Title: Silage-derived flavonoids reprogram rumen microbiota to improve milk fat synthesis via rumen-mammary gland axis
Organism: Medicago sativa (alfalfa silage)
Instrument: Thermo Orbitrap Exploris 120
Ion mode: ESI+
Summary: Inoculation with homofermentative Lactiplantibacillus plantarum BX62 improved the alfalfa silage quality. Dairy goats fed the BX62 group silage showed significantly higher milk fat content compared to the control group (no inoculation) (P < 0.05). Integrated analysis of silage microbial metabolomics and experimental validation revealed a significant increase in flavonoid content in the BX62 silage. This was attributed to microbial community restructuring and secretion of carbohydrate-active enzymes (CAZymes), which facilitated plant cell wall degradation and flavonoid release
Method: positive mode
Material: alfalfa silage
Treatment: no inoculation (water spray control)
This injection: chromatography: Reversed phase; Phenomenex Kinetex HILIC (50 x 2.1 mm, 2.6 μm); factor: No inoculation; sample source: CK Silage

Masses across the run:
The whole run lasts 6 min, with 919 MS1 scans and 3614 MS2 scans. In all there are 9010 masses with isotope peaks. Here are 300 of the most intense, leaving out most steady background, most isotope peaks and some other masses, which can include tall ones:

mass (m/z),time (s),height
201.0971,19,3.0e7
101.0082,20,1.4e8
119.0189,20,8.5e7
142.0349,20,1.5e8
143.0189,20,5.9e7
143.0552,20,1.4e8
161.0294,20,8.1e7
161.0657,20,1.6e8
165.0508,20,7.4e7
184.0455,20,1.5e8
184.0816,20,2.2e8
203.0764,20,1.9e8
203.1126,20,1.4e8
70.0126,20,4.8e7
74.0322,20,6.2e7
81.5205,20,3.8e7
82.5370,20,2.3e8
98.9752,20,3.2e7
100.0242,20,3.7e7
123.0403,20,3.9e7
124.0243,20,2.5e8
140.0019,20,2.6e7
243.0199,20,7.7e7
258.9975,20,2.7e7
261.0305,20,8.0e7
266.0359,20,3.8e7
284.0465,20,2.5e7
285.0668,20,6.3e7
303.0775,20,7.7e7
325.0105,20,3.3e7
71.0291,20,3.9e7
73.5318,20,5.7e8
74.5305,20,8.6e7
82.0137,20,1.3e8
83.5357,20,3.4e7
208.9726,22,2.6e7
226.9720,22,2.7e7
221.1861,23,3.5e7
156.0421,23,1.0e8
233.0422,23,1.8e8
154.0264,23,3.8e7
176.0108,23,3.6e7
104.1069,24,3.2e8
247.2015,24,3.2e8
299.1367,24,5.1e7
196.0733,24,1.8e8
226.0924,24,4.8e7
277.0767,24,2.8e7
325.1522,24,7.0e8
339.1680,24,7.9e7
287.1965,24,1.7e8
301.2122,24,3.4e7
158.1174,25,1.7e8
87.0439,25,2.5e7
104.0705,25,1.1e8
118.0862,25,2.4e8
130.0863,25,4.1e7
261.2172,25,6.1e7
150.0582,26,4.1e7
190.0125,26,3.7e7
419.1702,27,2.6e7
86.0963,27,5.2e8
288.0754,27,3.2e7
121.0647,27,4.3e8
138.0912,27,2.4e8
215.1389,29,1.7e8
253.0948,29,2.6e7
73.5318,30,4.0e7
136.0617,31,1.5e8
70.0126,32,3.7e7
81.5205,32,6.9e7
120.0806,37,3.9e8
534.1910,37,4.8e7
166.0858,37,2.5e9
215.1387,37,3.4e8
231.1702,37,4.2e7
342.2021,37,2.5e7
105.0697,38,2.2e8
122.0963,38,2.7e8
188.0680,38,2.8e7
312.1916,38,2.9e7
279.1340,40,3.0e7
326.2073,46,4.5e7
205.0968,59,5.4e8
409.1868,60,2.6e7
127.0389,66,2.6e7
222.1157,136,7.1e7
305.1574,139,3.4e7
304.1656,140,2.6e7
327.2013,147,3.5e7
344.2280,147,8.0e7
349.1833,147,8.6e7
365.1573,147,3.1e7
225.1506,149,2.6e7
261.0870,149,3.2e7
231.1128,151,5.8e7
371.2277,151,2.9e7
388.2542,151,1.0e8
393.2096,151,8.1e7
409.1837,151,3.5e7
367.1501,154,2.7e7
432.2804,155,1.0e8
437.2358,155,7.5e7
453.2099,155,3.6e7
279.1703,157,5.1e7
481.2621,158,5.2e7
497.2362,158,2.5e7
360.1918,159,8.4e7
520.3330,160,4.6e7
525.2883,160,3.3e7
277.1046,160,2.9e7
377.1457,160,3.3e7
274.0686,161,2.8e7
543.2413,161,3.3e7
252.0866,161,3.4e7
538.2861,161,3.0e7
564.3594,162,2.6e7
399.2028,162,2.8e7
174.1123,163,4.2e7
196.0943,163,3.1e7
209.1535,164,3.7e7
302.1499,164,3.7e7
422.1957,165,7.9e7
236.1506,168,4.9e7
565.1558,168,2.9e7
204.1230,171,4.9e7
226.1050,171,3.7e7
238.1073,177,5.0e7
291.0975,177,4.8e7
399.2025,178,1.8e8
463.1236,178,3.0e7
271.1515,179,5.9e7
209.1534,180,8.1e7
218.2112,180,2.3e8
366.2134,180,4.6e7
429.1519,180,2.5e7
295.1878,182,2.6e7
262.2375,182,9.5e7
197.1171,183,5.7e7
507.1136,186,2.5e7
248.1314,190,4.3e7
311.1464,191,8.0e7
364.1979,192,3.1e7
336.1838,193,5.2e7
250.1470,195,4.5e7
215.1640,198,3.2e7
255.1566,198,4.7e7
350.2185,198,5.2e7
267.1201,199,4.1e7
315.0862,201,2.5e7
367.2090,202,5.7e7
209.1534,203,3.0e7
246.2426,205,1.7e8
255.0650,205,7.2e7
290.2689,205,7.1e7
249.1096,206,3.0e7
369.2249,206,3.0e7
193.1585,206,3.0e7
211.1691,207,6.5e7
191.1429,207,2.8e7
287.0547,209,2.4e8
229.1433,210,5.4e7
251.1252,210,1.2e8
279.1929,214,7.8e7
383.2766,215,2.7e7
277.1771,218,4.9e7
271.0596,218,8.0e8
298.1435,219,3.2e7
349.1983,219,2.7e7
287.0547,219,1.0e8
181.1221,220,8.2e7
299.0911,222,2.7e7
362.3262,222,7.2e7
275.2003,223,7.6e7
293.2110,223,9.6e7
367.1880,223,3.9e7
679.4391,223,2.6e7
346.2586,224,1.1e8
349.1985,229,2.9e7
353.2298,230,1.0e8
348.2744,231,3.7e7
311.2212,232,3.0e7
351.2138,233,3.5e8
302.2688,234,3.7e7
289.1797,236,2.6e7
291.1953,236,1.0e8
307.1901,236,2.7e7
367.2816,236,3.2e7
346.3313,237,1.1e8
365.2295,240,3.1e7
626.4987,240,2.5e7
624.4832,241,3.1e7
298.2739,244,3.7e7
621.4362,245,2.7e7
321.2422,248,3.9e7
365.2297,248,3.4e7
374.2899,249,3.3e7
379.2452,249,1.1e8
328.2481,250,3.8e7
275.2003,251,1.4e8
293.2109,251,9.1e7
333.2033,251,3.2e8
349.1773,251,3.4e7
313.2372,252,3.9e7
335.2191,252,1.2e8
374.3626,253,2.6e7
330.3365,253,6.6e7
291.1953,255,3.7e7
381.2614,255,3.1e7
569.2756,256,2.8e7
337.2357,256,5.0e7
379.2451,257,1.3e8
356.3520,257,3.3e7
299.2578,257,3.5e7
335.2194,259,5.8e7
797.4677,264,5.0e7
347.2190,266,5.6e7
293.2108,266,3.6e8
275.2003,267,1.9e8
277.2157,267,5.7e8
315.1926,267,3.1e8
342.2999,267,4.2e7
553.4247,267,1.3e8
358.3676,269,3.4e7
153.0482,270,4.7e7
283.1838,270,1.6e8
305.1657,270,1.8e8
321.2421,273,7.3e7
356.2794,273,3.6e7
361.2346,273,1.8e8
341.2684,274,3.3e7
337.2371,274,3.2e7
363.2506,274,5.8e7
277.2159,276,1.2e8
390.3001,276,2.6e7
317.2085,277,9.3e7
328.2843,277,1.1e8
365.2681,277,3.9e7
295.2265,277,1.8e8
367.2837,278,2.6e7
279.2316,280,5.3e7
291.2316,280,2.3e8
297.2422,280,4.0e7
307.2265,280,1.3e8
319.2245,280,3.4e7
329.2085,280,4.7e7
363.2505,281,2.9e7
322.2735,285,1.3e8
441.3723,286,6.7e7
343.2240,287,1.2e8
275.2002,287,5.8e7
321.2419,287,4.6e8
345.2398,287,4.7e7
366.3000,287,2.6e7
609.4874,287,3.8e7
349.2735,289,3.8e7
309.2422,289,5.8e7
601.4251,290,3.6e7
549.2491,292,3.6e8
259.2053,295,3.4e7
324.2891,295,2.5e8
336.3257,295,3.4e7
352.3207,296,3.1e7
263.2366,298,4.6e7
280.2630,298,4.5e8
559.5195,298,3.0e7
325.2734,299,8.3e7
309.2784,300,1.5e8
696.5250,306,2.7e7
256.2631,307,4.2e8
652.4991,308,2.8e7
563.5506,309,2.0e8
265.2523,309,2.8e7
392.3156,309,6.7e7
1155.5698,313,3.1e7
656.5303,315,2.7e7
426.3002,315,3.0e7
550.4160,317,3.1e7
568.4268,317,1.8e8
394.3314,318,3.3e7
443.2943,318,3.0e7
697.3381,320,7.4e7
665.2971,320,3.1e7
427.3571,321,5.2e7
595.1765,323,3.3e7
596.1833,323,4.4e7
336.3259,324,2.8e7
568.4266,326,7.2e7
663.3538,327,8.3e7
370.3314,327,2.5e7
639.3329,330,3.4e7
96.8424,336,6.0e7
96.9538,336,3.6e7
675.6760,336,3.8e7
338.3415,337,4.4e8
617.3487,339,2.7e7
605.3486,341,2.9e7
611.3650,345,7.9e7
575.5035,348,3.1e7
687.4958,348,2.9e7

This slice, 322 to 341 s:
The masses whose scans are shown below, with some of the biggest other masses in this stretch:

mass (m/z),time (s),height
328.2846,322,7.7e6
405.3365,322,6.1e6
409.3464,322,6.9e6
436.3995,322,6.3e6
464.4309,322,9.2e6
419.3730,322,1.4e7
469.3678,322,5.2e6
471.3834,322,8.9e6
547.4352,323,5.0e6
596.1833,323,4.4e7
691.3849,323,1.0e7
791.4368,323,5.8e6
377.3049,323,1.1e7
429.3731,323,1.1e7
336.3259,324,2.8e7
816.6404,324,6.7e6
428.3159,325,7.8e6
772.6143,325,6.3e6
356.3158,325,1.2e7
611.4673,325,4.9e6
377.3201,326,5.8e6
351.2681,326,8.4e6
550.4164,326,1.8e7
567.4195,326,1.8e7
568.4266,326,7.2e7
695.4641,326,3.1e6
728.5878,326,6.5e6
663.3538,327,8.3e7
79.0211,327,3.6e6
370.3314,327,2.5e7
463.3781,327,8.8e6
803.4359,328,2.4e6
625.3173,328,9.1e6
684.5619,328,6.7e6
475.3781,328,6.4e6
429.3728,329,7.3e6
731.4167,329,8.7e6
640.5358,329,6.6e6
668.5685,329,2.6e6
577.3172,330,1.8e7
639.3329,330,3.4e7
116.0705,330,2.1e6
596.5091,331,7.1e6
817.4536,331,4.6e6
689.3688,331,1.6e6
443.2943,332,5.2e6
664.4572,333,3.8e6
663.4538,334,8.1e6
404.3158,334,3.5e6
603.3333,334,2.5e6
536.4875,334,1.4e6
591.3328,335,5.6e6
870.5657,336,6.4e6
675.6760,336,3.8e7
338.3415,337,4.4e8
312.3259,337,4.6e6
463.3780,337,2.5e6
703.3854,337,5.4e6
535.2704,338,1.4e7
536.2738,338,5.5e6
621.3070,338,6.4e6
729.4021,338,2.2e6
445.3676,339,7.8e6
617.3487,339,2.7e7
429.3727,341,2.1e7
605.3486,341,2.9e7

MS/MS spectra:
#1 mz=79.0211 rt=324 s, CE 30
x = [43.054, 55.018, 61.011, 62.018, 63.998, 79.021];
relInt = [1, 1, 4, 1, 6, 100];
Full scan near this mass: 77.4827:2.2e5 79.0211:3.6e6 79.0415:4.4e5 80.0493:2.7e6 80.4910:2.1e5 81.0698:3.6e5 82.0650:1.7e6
Likely Dimethyl sulfoxide, C[S+](C)[O-] or a close isomer (C2H6OS, [M+H]+).
Peaks:
  61.011 C2H5S+ (H2O lost)
  79.021 C2H7OS+ (precursor)
Structure candidates for C2H6OS [M+H]+, most likely first:
  45% Dimethyl sulfoxide, C[S+](C)[O-]
  55% something else

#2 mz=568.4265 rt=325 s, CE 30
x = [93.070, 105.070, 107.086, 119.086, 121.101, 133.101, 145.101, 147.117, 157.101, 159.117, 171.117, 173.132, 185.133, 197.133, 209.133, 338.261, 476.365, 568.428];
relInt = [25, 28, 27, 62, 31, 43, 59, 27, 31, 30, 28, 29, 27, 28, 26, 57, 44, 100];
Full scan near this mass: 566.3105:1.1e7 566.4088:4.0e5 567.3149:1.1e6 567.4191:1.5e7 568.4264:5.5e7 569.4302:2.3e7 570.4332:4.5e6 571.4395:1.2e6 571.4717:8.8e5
Small ions: 173.132 C13H17+, 171.117 C13H15+, 159.117 C12H15+, 157.101 C12H13+, 147.117 C11H15+, 145.101 C11H13+, 133.101 C10H13+, 121.101 C9H13+, 119.086 C9H11+, 107.086 C8H11+, 105.070 C8H9+, 93.070 C7H9+. Tentative formulas, best first: C38H54N3O+ 0.14. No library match.

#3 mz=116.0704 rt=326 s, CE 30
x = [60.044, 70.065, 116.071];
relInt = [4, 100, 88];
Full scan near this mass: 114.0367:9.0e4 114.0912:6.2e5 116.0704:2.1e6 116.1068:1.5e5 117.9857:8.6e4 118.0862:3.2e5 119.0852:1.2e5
Ion C5H10NO2+, likely [M+H]+ of C5H9NO2; structure open. Likely class: Carboxylic acids and derivatives.
Peaks:
  60.044 C2H6NO+ (C3H4O lost)
  70.065 C4H8N+ (CH2O2 lost)
  116.071 C5H10NO2+ (precursor)
Structure candidates for C5H9NO2 [M+H]+, most likely first:
  38% Proline, O=C(O)C1CCCN1
  3% 2-amino-3-methylbut-3-enoic acid, C=C(C)C(N)C(=O)O
  59% something else

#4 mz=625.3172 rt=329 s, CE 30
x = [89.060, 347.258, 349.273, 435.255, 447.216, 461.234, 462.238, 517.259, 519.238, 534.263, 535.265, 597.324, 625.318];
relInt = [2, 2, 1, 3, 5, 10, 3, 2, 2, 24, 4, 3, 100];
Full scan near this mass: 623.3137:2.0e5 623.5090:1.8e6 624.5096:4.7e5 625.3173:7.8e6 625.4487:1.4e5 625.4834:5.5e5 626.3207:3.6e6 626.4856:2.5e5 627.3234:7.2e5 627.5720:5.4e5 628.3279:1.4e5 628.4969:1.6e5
Losses from the precursor: CO to 597.324. Small ions: 89.060 C4H9O2+. No formula scored well. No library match.

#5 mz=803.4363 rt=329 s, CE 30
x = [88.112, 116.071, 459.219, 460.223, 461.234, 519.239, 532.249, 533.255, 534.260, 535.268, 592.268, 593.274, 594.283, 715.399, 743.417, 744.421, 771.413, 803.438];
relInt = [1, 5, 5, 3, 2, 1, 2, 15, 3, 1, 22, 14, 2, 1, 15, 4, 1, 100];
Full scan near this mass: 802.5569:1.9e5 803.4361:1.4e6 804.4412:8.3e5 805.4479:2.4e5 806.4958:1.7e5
Losses from the precursor: C2H4O2 to 743.417. Small ions: 116.071 C5H10NO2+, 88.112 C5H14N+. No formula scored well. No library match.

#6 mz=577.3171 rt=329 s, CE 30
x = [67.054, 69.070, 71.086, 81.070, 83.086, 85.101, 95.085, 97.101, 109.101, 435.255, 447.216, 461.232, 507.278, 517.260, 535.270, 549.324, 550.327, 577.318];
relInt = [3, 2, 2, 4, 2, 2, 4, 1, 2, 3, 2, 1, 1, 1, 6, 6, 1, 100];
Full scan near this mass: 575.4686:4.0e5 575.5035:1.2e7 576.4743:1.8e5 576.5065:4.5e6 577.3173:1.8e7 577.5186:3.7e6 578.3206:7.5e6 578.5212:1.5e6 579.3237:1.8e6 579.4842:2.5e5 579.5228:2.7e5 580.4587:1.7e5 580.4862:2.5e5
Losses from the precursor: CO to 549.324, C3H6 to 535.270. Small ions: 109.101 C8H13+, 97.101 C7H13+, 95.085 C7H11+, 85.101 C6H13+, 83.086 C6H11+, 81.070 C6H9+, 71.086 C5H11+, 69.070 C5H9+, 67.054 C5H7+. Tentative formulas, best first: C30H50NaO7S+ 0.19. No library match.

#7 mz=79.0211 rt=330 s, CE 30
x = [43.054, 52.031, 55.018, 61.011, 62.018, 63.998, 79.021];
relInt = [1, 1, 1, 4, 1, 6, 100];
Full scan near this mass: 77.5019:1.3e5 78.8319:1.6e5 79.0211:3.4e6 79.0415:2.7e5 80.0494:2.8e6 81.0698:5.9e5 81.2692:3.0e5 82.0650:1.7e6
[M+H]+ of C2H6OS, probably Dimethyl sulfoxide, C[S+](C)[O-].
Peaks:
  61.011 C2H5S+ (H2O lost)
  79.021 C2H7OS+ (precursor)
Structure candidates for C2H6OS [M+H]+, most likely first:
  84% Dimethyl sulfoxide, C[S+](C)[O-]
  9% 2-Mercaptoethanol, OCCS
  7% something else

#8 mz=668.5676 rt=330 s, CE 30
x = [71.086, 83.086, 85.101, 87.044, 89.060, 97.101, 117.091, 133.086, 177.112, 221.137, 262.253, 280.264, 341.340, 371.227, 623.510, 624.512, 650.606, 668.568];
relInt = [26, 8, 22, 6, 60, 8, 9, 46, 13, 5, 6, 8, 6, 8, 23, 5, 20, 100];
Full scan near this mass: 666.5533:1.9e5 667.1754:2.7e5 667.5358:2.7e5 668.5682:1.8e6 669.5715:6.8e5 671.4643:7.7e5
Losses from the precursor: C2H7N to 623.510. Small ions: 133.086 C6H13O3+, 117.091 C6H13O2+, 97.101 C7H13+, 89.060 C4H9O2+, 87.044 C4H7O2+, 85.101 C6H13+, 83.086 C6H11+, 71.086 C5H11+. Commonly read as 133.086 (polyethylene glycol unit), 89.060 (polyethylene glycol unit), though other structures fit. No formula scored well. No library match.

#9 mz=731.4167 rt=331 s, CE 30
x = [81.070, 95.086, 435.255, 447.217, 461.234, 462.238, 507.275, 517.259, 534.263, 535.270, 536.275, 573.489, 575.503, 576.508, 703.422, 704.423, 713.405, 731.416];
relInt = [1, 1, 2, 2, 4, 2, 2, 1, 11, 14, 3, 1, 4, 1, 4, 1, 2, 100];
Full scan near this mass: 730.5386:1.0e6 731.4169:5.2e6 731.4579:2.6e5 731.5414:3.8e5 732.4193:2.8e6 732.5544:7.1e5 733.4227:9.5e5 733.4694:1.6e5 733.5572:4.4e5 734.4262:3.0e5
Losses from the precursor: CO to 703.422. Small ions: 95.086 C7H11+. Tentative formulas, best first: C45H55N4O5+ 0.18. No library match.

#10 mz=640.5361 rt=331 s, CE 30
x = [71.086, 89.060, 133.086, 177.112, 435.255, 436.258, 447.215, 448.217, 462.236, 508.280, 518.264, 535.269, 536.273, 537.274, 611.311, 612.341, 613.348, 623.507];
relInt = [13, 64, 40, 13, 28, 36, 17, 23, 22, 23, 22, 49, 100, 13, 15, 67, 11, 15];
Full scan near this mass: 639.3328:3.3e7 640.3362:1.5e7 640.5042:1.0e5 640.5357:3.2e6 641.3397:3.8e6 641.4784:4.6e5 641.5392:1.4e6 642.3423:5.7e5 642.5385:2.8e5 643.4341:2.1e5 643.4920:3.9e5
The ion is C34H74NO9+. A better scan would help confirm this. The spectrum may be mixed.

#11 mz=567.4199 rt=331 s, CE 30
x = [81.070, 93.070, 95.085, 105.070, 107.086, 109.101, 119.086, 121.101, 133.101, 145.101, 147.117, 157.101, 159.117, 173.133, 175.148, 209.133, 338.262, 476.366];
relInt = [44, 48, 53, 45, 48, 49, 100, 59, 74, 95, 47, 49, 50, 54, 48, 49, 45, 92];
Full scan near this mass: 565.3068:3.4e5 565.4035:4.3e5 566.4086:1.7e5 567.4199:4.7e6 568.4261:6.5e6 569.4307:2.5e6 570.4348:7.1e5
Tentative: Diatoxanthin (C40H54O2, [M+H]+), CC(C#CC1=C(C)CC(O)CC1(C)C)=CC=CC(C)=CC=CC=C(C)C=CC=C(C)C=CC1=C(C)CC(O)CC1(C)C, or a close isomer.
Peaks:
  105.070 C8H9+
  107.086 C8H11+
  109.101 C8H13+
  119.086 C9H11+
  121.101 C9H13+
  133.101 C10H13+
  145.101 C11H13+
  147.117 C11H15+
  157.101 C12H13+
  159.117 C12H15+
  173.133 C13H17+
  175.148 C13H19+
  209.133 C16H17+

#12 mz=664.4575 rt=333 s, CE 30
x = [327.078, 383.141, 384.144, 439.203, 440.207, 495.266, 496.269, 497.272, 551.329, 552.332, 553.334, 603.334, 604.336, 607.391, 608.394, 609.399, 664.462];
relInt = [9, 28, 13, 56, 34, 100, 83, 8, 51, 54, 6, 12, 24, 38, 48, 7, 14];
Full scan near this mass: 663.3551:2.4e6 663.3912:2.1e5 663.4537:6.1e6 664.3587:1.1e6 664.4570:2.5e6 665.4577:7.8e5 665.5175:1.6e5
Ion C42H64O4P+, likely [M+H]+ of C42H63O4P; structure open. What was isolated is the M+1 isotope of that ion.

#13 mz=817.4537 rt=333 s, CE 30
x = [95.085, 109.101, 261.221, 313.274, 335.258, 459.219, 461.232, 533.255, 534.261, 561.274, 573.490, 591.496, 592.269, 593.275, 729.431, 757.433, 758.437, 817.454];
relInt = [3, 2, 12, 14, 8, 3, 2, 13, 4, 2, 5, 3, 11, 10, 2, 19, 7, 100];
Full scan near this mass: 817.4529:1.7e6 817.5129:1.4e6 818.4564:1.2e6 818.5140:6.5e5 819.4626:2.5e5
Losses from the precursor: C2H4O2 to 757.433. Small ions: 109.101 C8H13+, 95.085 C7H11+. No formula scored well. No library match.

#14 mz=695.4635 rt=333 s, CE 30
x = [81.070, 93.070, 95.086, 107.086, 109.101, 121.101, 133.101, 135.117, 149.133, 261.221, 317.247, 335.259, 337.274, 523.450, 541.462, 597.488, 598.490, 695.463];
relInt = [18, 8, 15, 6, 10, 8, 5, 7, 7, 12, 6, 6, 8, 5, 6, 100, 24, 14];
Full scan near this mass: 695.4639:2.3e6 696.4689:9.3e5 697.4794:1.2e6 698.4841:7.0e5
Ion C39H68O8P+, likely [M+H]+ of C39H67O8P; structure open. Likely class: Glycerophospholipids.
Peaks:
  81.070 C6H9+
  93.070 C7H9+
  95.086 C7H11+
  107.086 C8H11+
  109.101 C8H13+
  121.101 C9H13+
  133.101 C10H13+
  135.117 C10H15+
  149.133 C11H17+
  261.221 C18H29O+
  317.247 C21H33O2+
  335.259 C21H35O3+
  337.274 C21H37O3+
  541.462 C36H61O3+ (C3H7O5P lost)
  597.488 C39H65O4+ (H3PO4 lost)
  695.463 C39H68O8P+ (precursor)

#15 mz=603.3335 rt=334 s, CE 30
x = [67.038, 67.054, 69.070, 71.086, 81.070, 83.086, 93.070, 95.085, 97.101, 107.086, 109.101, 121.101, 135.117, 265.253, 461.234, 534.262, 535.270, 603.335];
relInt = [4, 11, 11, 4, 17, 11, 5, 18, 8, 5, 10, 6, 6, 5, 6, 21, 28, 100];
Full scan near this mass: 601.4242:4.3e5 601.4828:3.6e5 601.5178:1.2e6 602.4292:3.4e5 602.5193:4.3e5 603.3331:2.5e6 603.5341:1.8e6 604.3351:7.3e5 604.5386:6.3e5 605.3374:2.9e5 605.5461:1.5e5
Small ions: 135.117 C10H15+, 121.101 C9H13+, 109.101 C8H13+, 107.086 C8H11+, 97.101 C7H13+, 95.085 C7H11+, 93.070 C7H9+, 83.086 C6H11+, 81.070 C6H9+, 71.086 C5H11+, 69.070 C5H9+, 67.054 C5H7+. Tentative formulas, best first: C25H51N2O14+ 0.28. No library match.

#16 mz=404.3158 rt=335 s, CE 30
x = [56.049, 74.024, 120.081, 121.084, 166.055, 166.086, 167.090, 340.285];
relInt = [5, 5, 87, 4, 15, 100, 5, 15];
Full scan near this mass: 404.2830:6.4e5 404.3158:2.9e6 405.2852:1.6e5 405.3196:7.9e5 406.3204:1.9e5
Likely Phe-C16:0, CCCCCCCCCCCCCCCC(=O)NC(Cc1ccccc1)C(=O)O or a close isomer (C25H41NO3, [M+H]+).
Peaks:
  56.049 C3H6N+
  74.024 C2H4NO2+
  120.081 C8H10N+
  166.086 C9H12NO2+
  340.285 C20H38NO3+ (C5H4 lost)

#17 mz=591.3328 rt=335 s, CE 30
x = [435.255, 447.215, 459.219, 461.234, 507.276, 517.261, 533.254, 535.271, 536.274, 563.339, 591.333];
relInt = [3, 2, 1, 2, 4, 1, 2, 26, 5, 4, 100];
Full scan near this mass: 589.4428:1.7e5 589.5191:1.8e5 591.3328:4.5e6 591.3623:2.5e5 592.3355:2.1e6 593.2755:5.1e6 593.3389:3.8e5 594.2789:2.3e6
Losses from the precursor: CO to 563.339, C4H8 to 535.271. Tentative formulas, best first: C37H43N4O3+ 0.09. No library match.

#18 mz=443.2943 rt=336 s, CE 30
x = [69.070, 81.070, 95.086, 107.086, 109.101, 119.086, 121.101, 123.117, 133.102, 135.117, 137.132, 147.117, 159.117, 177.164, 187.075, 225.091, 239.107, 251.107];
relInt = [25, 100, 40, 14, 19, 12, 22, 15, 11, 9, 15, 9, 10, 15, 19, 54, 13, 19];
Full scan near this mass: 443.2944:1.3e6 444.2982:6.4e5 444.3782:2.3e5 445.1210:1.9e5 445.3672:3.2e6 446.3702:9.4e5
The ion is C31H39O2+.
Peaks:
  69.070 C5H9+
  81.070 C6H9+
  95.086 C7H11+
  107.086 C8H11+
  109.101 C8H13+
  119.086 C9H11+
  121.101 C9H13+
  123.117 C9H15+
  133.102 C10H13+
  135.117 C10H15+
  137.132 C10H17+
  147.117 C11H15+
  159.117 C12H15+
  177.164 C13H21+
  187.075 C12H11O2+
  225.091 C15H13O2+
  239.107 C16H15O2+
  251.107 C17H15O2+ (C14H24 lost)

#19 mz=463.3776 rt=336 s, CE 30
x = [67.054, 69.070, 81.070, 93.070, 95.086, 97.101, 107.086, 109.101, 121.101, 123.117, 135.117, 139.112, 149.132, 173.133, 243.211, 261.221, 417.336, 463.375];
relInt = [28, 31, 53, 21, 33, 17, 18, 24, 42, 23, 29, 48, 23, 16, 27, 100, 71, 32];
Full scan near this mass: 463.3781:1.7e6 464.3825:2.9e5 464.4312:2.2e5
The ion is C29H51O4+.
Peaks:
  67.054 C5H7+
  69.070 C5H9+
  81.070 C6H9+
  93.070 C7H9+
  95.086 C7H11+
  97.101 C7H13+
  107.086 C8H11+
  109.101 C8H13+
  121.101 C9H13+
  123.117 C9H15+
  135.117 C10H15+
  139.112 C9H15O+
  149.132 C11H17+
  173.133 C13H17+
  243.211 C18H27+
  261.221 C18H29O+
  417.336 C27H45O3+ (C2H6O lost)
  463.375 C29H51O4+ (precursor)

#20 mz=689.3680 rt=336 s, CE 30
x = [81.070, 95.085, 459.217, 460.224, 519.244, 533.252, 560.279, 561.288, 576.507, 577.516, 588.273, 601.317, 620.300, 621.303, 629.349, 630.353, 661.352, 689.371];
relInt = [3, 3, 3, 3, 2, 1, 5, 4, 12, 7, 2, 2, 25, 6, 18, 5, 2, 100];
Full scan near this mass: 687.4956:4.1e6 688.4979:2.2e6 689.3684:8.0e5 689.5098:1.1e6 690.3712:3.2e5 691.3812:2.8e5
Small ions: 95.085 C7H11+, 81.070 C6H9+. No formula scored well. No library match. The spectrum may be mixed.

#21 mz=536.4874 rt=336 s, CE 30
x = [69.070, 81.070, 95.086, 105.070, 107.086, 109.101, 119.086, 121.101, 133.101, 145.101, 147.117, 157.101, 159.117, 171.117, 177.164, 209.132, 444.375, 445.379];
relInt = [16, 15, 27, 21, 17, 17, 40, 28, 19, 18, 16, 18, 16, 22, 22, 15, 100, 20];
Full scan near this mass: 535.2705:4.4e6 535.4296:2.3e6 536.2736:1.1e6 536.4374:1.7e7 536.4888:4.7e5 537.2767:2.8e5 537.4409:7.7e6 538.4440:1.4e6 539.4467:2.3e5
Small ions: 171.117 C13H15+, 159.117 C12H15+, 157.101 C12H13+, 147.117 C11H15+, 145.101 C11H13+, 133.101 C10H13+, 121.101 C9H13+, 119.086 C9H11+, 109.101 C8H13+, 107.086 C8H11+, 105.070 C8H9+, 95.086 C7H11+, 81.070 C6H9+, 69.070 C5H9+. No formula scored well. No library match. The spectrum may be mixed.

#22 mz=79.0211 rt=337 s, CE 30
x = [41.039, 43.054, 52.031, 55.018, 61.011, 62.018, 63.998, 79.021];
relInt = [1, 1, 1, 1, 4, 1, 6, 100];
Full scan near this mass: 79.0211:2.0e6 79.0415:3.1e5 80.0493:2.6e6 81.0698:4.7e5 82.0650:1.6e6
[M+H]+ of C2H6OS, probably Dimethyl sulfoxide, C[S+](C)[O-].
Peaks:
  61.011 C2H5S+ (H2O lost)
  79.021 C2H7OS+ (precursor)
Structure candidates for C2H6OS [M+H]+, most likely first:
  84% Dimethyl sulfoxide, C[S+](C)[O-]
  9% 2-Mercaptoethanol, OCCS
  7% something else

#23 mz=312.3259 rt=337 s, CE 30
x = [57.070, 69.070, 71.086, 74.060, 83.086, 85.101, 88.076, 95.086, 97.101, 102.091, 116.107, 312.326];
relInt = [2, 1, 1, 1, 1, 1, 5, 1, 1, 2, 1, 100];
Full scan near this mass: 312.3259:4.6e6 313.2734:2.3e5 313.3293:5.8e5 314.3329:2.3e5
[M+H]+ of C20H41NO; a weak lead is Icosanamide, CCCCCCCCCCCCCCCCCCCC(N)=O or something close to it.
Peaks:
  57.070 C4H9+
  69.070 C5H9+
  71.086 C5H11+
  74.060 C3H8NO+
  83.086 C6H11+
  85.101 C6H13+
  88.076 C4H10NO+
  95.086 C7H11+
  97.101 C7H13+
  102.091 C5H12NO+
  116.107 C6H14NO+ (C14H28 lost)
  312.326 C20H42NO+ (precursor)
Structure candidates for C20H41NO [M+H]+, most likely first:
  35% Icosanamide, CCCCCCCCCCCCCCCCCCCC(N)=O
  65% something else

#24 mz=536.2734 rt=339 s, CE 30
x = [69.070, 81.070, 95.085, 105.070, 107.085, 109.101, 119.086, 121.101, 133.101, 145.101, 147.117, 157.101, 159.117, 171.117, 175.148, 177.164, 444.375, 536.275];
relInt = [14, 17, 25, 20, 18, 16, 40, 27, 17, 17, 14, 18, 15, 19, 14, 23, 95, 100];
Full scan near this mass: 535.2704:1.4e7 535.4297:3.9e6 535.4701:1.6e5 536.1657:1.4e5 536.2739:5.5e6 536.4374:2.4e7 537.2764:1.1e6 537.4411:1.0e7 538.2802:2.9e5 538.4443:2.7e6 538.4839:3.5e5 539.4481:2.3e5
Small ions: 171.117 C13H15+, 159.117 C12H15+, 157.101 C12H13+, 147.117 C11H15+, 145.101 C11H13+, 133.101 C10H13+, 121.101 C9H13+, 119.086 C9H11+, 109.101 C8H13+, 107.085 C8H11+, 105.070 C8H9+, 95.085 C7H11+, 81.070 C6H9+, 69.070 C5H9+. No formula scored well. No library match. The spectrum may be mixed.

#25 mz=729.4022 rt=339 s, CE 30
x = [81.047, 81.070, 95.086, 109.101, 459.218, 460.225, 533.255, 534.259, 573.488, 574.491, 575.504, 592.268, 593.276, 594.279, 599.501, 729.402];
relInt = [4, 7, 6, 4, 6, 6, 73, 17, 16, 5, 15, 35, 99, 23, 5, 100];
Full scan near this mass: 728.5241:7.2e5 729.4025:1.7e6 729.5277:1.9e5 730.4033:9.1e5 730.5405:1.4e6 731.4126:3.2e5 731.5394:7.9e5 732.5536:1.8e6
Small ions: 95.086 C7H11+, 81.070 C6H9+. No formula scored well. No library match.

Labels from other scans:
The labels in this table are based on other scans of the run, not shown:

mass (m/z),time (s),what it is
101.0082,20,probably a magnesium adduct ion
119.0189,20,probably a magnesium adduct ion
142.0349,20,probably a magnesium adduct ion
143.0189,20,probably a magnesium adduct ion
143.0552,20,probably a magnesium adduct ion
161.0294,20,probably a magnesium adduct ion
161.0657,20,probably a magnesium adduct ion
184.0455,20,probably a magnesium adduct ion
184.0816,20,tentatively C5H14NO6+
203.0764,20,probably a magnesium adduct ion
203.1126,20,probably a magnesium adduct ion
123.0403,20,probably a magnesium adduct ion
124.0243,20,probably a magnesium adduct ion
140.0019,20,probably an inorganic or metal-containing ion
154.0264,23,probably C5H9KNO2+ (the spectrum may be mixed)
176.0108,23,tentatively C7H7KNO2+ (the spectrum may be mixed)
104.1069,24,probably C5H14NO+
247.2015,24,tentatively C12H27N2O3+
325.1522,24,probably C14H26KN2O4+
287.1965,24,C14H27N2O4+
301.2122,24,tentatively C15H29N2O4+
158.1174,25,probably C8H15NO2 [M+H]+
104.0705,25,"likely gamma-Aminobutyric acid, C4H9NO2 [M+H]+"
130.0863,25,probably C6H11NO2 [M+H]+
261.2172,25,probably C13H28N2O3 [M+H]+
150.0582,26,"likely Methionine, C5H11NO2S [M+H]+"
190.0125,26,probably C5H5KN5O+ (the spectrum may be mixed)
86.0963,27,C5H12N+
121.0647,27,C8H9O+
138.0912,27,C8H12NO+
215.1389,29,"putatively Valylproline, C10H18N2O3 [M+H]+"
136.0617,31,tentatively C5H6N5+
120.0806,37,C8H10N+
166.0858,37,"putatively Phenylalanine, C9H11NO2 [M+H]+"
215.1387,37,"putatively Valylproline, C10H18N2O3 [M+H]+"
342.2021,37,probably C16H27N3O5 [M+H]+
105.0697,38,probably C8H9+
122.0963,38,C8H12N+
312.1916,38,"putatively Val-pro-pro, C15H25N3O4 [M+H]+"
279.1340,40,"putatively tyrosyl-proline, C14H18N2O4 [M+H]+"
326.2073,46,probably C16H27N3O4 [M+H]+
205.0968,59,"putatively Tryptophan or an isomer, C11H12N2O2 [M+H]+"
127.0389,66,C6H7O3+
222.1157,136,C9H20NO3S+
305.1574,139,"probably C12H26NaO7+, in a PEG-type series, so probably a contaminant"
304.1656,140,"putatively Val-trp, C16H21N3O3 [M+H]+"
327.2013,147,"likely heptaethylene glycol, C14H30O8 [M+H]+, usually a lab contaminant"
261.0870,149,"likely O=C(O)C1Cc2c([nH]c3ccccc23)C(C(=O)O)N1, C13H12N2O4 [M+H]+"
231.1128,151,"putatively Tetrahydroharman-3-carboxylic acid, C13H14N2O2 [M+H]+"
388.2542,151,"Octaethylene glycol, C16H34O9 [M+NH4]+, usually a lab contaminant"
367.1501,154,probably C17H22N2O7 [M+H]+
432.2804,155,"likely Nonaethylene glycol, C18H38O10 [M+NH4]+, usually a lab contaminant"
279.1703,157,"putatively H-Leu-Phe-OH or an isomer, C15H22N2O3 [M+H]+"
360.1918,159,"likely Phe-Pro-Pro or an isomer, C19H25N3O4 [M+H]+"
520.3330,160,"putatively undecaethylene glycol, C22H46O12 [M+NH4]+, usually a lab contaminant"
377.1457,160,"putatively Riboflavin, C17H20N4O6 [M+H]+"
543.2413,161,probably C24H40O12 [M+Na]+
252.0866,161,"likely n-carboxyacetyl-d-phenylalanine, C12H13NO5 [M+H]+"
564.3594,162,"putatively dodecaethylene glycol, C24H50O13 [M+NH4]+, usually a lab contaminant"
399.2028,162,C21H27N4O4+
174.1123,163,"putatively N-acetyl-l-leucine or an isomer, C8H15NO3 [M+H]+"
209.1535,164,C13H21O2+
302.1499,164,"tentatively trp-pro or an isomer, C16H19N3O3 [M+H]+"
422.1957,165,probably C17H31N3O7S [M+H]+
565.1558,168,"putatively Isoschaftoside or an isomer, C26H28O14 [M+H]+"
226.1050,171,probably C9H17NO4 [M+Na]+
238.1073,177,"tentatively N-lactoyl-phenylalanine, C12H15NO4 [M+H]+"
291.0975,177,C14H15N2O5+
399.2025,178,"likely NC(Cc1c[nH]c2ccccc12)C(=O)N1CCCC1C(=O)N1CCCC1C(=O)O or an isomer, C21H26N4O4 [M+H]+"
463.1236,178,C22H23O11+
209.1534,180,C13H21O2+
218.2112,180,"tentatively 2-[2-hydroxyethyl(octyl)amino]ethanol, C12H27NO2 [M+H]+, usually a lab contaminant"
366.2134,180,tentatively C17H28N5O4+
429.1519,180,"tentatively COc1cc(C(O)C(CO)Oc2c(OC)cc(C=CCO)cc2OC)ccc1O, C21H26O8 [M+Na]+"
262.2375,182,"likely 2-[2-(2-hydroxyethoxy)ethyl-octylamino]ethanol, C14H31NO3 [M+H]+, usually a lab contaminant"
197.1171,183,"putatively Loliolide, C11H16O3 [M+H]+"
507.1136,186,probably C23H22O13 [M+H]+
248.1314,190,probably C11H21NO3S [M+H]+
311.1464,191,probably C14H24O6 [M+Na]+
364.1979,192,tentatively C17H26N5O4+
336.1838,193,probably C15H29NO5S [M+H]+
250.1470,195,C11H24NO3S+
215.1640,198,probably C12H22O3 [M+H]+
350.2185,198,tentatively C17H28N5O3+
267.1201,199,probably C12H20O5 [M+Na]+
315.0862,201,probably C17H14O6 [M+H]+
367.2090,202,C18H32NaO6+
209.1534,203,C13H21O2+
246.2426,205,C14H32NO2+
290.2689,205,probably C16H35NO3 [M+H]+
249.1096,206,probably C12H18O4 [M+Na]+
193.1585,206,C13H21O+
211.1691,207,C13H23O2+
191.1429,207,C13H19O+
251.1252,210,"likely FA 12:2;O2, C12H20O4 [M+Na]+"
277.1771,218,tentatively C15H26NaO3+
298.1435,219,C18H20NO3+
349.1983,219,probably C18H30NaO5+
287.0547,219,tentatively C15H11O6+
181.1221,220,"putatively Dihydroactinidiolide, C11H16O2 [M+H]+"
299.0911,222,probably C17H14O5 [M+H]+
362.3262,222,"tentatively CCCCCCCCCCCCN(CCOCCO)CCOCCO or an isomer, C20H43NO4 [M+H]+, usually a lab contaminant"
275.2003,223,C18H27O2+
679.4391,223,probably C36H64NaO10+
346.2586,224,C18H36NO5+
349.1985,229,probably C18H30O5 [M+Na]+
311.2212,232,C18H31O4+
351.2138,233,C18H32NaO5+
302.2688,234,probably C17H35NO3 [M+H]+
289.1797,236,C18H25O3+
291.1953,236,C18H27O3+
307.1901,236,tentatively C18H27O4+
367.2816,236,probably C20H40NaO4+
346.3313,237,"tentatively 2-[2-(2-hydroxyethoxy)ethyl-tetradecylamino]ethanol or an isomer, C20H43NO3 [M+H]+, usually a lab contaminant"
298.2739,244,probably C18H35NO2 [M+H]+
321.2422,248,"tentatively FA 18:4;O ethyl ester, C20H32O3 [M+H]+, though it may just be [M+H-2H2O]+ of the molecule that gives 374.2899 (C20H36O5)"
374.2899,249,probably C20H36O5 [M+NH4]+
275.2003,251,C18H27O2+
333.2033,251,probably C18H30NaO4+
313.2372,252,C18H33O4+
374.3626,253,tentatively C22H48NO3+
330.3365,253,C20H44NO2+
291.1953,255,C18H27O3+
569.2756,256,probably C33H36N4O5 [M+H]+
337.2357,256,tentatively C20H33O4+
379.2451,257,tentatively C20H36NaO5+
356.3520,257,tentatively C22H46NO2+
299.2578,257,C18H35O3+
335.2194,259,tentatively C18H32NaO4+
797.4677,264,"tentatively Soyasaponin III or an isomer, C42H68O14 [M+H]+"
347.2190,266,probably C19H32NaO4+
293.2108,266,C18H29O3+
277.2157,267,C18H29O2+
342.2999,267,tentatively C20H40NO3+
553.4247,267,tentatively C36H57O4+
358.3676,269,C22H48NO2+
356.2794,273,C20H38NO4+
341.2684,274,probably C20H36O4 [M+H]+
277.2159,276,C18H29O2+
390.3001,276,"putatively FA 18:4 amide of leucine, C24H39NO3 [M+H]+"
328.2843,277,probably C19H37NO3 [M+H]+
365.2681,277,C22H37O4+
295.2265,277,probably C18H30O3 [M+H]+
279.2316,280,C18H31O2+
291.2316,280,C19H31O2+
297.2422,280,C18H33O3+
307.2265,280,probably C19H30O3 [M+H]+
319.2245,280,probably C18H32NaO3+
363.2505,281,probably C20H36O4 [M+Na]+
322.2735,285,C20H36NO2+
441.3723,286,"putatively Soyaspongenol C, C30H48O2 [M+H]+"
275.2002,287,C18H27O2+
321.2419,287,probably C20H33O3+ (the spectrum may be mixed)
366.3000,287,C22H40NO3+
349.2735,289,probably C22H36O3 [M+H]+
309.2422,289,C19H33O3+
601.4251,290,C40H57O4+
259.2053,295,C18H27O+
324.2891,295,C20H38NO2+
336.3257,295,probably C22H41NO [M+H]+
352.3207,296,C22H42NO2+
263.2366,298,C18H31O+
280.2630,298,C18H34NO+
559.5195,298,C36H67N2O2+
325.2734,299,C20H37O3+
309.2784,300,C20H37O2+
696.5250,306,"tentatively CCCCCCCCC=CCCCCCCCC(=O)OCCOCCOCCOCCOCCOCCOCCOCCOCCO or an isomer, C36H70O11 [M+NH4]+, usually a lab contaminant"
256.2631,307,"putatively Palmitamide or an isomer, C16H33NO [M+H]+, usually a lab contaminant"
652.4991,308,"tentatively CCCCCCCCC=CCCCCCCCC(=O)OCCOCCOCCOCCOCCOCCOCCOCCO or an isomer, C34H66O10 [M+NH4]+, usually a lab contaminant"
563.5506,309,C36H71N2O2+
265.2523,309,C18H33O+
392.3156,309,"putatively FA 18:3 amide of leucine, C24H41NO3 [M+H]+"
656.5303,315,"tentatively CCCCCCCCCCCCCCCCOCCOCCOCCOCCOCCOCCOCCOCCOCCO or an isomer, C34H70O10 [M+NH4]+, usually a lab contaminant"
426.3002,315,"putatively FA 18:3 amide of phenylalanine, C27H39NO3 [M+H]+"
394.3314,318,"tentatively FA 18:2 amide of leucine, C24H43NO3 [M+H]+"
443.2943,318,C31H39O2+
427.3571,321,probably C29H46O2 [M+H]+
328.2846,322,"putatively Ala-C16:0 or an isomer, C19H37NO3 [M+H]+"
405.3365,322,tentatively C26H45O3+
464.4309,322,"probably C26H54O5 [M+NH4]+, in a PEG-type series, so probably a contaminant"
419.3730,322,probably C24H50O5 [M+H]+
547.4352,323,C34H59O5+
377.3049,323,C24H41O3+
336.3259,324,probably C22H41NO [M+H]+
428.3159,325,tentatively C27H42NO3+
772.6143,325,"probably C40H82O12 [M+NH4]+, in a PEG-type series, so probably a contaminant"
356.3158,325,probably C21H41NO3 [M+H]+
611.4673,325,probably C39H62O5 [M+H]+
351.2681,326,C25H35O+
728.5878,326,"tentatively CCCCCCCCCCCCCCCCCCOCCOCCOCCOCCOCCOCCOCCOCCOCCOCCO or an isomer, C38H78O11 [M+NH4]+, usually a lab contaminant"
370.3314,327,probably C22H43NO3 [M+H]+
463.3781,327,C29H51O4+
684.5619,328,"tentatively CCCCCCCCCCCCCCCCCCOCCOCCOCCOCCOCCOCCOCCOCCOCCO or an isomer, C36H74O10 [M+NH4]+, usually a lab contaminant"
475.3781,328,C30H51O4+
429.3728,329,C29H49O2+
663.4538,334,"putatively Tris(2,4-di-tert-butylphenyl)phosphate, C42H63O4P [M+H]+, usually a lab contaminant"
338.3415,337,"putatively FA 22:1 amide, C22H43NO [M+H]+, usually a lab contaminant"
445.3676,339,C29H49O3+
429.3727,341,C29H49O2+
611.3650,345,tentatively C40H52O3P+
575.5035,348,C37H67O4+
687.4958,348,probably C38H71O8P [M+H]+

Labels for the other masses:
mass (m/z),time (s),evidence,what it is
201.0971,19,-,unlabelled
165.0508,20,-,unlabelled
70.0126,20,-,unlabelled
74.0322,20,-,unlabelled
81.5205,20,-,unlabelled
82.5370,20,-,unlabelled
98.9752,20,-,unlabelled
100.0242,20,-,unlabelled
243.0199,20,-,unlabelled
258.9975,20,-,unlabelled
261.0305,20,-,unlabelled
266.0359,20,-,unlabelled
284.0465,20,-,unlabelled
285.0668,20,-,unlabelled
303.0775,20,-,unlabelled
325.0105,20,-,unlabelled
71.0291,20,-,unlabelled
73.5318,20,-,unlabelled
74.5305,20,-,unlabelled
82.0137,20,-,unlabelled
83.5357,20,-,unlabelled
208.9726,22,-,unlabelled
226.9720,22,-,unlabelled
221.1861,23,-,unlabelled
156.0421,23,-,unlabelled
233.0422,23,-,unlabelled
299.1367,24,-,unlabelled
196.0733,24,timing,probably [M+K]+ of the molecule that gives 158.1174 (C8H15NO2)
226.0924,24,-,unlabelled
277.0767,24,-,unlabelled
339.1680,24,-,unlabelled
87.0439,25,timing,probably [M+H-NH3]+ of the molecule that gives 104.0705 (likely gamma-Aminobutyric acid)
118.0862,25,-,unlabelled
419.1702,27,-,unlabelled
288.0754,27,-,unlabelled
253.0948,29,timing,probably [M+K]+ of the molecule that gives 215.1389 (putatively Valylproline)
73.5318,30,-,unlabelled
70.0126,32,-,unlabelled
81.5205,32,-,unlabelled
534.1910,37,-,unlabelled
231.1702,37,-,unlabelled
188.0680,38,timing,probably [M+Na]+ of the molecule that gives 166.0858 (putatively Phenylalanine)
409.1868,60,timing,probably [2M+H]+ of the molecule that gives 205.0968 (putatively Tryptophan or an isomer)
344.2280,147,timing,"probably [M+NH4]+ of the molecule that gives 327.2013 (likely heptaethylene glycol), usually a lab contaminant"
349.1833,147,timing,"probably [M+Na]+ of the molecule that gives 327.2013 (likely heptaethylene glycol), usually a lab contaminant"
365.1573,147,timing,"probably [M+K]+ of the molecule that gives 327.2013 (likely heptaethylene glycol), usually a lab contaminant"
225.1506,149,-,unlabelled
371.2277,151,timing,"probably [M+H]+ of the molecule that gives 388.2542 (Octaethylene glycol), usually a lab contaminant"
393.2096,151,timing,"probably [M+Na]+ of the molecule that gives 388.2542 (Octaethylene glycol), usually a lab contaminant"
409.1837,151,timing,"probably [M+K]+ of the molecule that gives 388.2542 (Octaethylene glycol), usually a lab contaminant"
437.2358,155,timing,"probably [M+Na]+ of the molecule that gives 432.2804 (likely Nonaethylene glycol), usually a lab contaminant"
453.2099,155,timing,"probably [M+K]+ of the molecule that gives 432.2804 (likely Nonaethylene glycol), usually a lab contaminant"
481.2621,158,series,"probably an ethoxylated polymer, one of a series 44.026 Da apart in neutral mass"
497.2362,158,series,"probably an ethoxylated polymer, one of a series 44.026 Da apart in neutral mass"
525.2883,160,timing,"probably [M+Na]+ of the molecule that gives 520.3330 (putatively undecaethylene glycol), usually a lab contaminant"
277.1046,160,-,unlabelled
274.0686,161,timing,probably [M+Na]+ of the molecule that gives 252.0866 (likely n-carboxyacetyl-d-phenylalanine)
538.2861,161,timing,probably [M+NH4]+ of the molecule that gives 543.2413 (C24H40O12)
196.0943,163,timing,probably [M+Na]+ of the molecule that gives 174.1123 (putatively N-acetyl-l-leucine or an isomer)
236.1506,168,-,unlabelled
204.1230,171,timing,probably [M+H]+ of the molecule that gives 226.1050 (C9H17NO4)
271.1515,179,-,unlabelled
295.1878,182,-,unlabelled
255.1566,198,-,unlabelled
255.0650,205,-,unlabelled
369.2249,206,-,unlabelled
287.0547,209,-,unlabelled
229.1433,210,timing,probably [M+H]+ of the molecule that gives 251.1252 (likely FA 12:2;O2)
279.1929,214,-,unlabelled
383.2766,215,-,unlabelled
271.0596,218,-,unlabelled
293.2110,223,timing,probably [M+H-2H2O]+ of the molecule that gives 346.2586 (C18H32O5)
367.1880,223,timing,probably [M+K]+ of the molecule that gives 346.2586 (C18H32O5)
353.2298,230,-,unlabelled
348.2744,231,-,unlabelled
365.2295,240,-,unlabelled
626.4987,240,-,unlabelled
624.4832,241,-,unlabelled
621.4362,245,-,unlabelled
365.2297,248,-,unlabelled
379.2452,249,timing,probably [M+Na]+ of the molecule that gives 374.2899 (C20H36O5)
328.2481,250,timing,probably [M+NH4]+ of the molecule that gives 333.2033 (C18H30O4)
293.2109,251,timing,probably [M+H-H2O]+ of the molecule that gives 333.2033 (C18H30O4)
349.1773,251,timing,probably [M+K]+ of the molecule that gives 333.2033 (C18H30O4)
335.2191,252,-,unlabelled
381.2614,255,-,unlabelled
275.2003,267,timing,probably [M+H-H2O]+ of the molecule that gives 293.2108 (C18H28O3)
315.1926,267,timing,probably [M+Na]+ of the molecule that gives 293.2108 (C18H28O3)
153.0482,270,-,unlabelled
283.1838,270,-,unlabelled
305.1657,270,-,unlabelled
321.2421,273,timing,probably [M+H-H2O]+ of the molecule that gives 356.2794 (C20H34O4)
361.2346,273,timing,probably [M+Na]+ of the molecule that gives 356.2794 (C20H34O4)
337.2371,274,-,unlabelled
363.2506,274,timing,probably [M+Na]+ of the molecule that gives 341.2684 (C20H36O4)
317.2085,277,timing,probably [M+Na]+ of the molecule that gives 295.2265 (C18H30O3)
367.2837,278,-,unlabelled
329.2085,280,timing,probably [M+Na]+ of the molecule that gives 307.2265 (C19H30O3)
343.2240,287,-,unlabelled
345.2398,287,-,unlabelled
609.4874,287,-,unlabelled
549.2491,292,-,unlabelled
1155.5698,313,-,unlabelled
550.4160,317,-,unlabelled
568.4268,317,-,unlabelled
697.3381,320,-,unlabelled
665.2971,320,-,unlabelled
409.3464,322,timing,probably [M+H-H2O]+ of the molecule that gives 427.3571 (C29H46O2)
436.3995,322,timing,probably [M+NH4]+ of the molecule that gives 419.3730 (C24H50O5)
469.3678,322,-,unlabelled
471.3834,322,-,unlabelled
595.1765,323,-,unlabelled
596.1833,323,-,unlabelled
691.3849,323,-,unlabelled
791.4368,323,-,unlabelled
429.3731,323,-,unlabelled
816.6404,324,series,"probably an ethoxylated polymer, one of a series 44.026 Da apart in neutral mass"
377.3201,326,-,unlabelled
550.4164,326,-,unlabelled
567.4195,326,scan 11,"tentatively Diatoxanthin or an isomer, C40H54O2 [M+H]+"
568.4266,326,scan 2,unlabelled
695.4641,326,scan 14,probably C39H67O8P [M+H]+
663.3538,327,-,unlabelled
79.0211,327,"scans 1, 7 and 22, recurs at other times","likely Dimethyl sulfoxide or an isomer, C2H6OS [M+H]+, usually a lab contaminant (perhaps background, or a peak's tail)"
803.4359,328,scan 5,unlabelled
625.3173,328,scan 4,unlabelled
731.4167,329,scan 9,unlabelled
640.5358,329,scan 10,"probably C34H74NO9+ (the spectrum may be mixed), in a PEG-type series, so probably a contaminant"
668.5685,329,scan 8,unlabelled
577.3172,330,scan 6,unlabelled
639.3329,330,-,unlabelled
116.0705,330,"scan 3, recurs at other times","probably C5H9NO2 [M+H]+ (perhaps background, or a peak's tail)"
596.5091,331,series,"probably an ethoxylated polymer, one of a series 44.026 Da apart in neutral mass"
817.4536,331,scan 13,unlabelled
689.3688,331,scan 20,unlabelled
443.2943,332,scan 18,C31H39O2+
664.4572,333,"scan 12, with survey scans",probably an isotope peak of 663.4538
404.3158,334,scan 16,"likely Phe-C16:0 or an isomer, C25H41NO3 [M+H]+"
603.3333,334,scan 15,unlabelled
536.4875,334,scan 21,unlabelled
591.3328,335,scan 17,unlabelled
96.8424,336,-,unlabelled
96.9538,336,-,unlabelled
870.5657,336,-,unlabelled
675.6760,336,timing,"probably [2M+H]+ of the molecule that gives 338.3415 (putatively FA 22:1 amide), usually a lab contaminant"
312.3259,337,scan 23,"tentatively Icosanamide or an isomer, C20H41NO [M+H]+"
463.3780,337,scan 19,C29H51O4+
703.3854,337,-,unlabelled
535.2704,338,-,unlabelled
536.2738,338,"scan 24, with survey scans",probably an isotope peak of 535.2704
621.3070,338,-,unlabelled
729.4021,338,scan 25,unlabelled
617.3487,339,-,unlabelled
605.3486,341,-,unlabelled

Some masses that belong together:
- At 25 s, 2 masses probably come from one molecule, C8H15NO2: 158.1174 [M+H]+ and 196.0733 [M+K]+.
- At 25 s, 2 masses probably come from one molecule, likely gamma-Aminobutyric acid (C4H9NO2): 104.0705 [M+H]+ and 87.0439 [M+H-NH3]+.
- At 29 s, 2 masses probably come from one molecule, putatively Valylproline (C10H18N2O3): 215.1389 [M+H]+ and 253.0948 [M+K]+.
- At 37 s, 2 masses probably come from one molecule, putatively Phenylalanine (C9H11NO2): 166.0858 [M+H]+ and 188.0680 [M+Na]+.
- At 59 s, 2 masses probably come from one molecule, putatively Tryptophan or an isomer (C11H12N2O2): 205.0968 [M+H]+ and 409.1868 [2M+H]+.
- At 147 s, 4 masses probably come from one molecule, likely heptaethylene glycol (C14H30O8), usually a lab contaminant: 327.2013 [M+H]+, 349.1833 [M+Na]+, 344.2280 [M+NH4]+ and 365.1573 [M+K]+.
- At 151 s, 4 masses probably come from one molecule, Octaethylene glycol (C16H34O9), usually a lab contaminant: 388.2542 [M+NH4]+, 371.2277 [M+H]+, 393.2096 [M+Na]+ and 409.1837 [M+K]+.
- At 155 s, 3 masses probably come from one molecule, likely Nonaethylene glycol (C18H38O10), usually a lab contaminant: 432.2804 [M+NH4]+, 437.2358 [M+Na]+ and 453.2099 [M+K]+.
- At 160 s, 2 masses probably come from one molecule, putatively undecaethylene glycol (C22H46O12), usually a lab contaminant: 520.3330 [M+NH4]+ and 525.2883 [M+Na]+.
- At 161 s, 2 masses probably come from one molecule, C24H40O12: 543.2413 [M+Na]+ and 538.2861 [M+NH4]+.
- At 161 s, 2 masses probably come from one molecule, likely n-carboxyacetyl-d-phenylalanine (C12H13NO5): 252.0866 [M+H]+ and 274.0686 [M+Na]+.
- At 163 s, 2 masses probably come from one molecule, putatively N-acetyl-l-leucine or an isomer (C8H15NO3): 174.1123 [M+H]+ and 196.0943 [M+Na]+.
- At 171 s, 2 masses probably come from one molecule, C9H17NO4: 226.1050 [M+Na]+ and 204.1230 [M+H]+.
- At 210 s, 2 masses probably come from one molecule, likely FA 12:2;O2 (C12H20O4): 251.1252 [M+Na]+ and 229.1433 [M+H]+.
- At 224 s, 3 masses probably come from one molecule, C18H32O5: 346.2586 [M+NH4]+, 367.1880 [M+K]+ and 293.2110 [M+H-2H2O]+.
- At 249 s, 2 masses probably come from one molecule, C20H36O5: 374.2899 [M+NH4]+ and 379.2452 [M+Na]+.
- At 251 s, 4 masses probably come from one molecule, C18H30O4: 333.2033 [M+Na]+, 328.2481 [M+NH4]+, 349.1773 [M+K]+ and 293.2109 [M+H-H2O]+.
- At 266 s, 3 masses probably come from one molecule, C18H28O3: 293.2108 [M+H]+, 315.1926 [M+Na]+ and 275.2003 [M+H-H2O]+.
- At 273 s, 3 masses probably come from one molecule, C20H34O4: 356.2794 [M+NH4]+, 361.2346 [M+Na]+ and 321.2421 [M+H-H2O]+.
- At 274 s, 2 masses probably come from one molecule, C20H36O4: 341.2684 [M+H]+ and 363.2506 [M+Na]+.
- At 277 s, 2 masses probably come from one molecule, C18H30O3: 295.2265 [M+H]+ and 317.2085 [M+Na]+.
- At 280 s, 2 masses probably come from one molecule, C19H30O3: 307.2265 [M+H]+ and 329.2085 [M+Na]+.
- At 321 s, 2 masses probably come from one molecule, C29H46O2: 427.3571 [M+H]+ and 409.3464 [M+H-H2O]+.
- At 322 s, 2 masses probably come from one molecule, C24H50O5: 419.3730 [M+H]+ and 436.3995 [M+NH4]+.
- At 337 s, 2 masses probably come from one molecule, putatively FA 22:1 amide (C22H43NO), usually a lab contaminant: 338.3415 [M+H]+ and 675.6760 [2M+H]+.